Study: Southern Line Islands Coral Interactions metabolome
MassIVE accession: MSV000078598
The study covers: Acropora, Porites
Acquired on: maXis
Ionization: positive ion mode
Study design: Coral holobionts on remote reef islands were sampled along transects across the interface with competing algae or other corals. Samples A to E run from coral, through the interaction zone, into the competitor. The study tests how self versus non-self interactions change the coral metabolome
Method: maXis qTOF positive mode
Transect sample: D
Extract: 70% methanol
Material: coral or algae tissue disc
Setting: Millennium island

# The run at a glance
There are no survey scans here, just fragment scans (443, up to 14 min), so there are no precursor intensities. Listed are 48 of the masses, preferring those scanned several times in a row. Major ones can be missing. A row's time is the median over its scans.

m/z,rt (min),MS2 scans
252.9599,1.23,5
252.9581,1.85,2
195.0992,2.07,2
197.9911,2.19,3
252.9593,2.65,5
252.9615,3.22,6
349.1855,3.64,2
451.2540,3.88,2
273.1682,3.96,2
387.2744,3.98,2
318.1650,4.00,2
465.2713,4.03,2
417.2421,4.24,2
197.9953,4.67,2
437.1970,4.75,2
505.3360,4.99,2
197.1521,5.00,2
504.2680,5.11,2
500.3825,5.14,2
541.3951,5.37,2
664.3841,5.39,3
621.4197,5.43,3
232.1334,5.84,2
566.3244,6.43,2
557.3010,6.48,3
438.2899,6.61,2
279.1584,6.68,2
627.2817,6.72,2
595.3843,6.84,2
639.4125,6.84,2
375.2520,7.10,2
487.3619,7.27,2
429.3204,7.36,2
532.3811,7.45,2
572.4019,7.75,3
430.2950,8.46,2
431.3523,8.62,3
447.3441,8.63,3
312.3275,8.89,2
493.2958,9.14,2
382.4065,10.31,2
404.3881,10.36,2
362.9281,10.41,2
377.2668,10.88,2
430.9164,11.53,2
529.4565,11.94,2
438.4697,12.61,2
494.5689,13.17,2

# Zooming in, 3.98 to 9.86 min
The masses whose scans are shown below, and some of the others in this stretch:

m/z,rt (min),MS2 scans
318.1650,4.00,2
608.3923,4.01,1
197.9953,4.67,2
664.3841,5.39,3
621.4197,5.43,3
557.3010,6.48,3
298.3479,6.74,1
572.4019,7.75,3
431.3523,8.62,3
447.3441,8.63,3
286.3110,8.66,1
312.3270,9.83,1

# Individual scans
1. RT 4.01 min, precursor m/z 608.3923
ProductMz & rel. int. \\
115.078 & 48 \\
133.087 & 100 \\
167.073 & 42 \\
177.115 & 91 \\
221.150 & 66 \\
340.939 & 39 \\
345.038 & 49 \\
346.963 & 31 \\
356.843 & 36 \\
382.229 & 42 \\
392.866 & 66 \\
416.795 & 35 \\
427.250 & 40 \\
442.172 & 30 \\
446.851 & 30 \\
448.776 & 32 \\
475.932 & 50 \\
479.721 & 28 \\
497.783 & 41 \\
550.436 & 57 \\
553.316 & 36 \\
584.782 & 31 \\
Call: Ion formula probably C26H58NO14+. A better scan would help confirm this. Some main peaks are unassigned, so the spectrum may be mixed.

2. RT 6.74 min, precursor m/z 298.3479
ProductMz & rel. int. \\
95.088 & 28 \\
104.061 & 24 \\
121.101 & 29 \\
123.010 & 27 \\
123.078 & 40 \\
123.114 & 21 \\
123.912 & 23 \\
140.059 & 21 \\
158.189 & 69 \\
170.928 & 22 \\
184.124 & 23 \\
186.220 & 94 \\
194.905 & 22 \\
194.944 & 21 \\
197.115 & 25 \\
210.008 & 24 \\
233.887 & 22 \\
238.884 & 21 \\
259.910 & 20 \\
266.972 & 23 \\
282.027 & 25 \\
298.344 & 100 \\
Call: Ion formula probably C20H44N+. Some main peaks are unassigned, so the spectrum may be mixed.

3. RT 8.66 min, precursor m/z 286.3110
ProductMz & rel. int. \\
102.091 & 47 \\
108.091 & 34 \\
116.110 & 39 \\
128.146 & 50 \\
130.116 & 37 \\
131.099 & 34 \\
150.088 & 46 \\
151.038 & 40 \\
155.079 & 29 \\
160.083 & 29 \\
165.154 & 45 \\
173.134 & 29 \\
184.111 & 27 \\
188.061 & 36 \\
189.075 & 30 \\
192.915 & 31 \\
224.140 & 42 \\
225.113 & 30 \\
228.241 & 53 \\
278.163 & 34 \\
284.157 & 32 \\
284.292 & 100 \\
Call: Ion formula probably C18H40NO+. Some main peaks are unassigned, so the spectrum may be mixed.

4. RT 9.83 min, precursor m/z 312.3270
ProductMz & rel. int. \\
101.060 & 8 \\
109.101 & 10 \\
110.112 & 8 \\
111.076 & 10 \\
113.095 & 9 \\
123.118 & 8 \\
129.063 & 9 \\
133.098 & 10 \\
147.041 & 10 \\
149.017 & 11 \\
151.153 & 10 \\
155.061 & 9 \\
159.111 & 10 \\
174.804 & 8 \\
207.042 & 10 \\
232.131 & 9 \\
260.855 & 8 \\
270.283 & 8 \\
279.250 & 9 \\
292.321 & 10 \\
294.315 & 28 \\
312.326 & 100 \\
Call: Ion formula probably C20H42NO+.

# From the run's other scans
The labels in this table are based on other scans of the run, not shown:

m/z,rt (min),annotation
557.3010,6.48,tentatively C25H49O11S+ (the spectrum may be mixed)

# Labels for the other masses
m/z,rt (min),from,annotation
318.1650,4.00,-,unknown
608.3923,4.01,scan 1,tentatively C26H58NO14+ (the spectrum may be mixed)
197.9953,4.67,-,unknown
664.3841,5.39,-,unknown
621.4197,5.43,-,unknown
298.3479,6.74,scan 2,tentatively C20H44N+ (the spectrum may be mixed)
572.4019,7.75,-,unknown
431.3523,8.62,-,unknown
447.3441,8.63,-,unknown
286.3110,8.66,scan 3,tentatively C18H40NO+ (the spectrum may be mixed)
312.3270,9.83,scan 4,tentatively C20H42NO+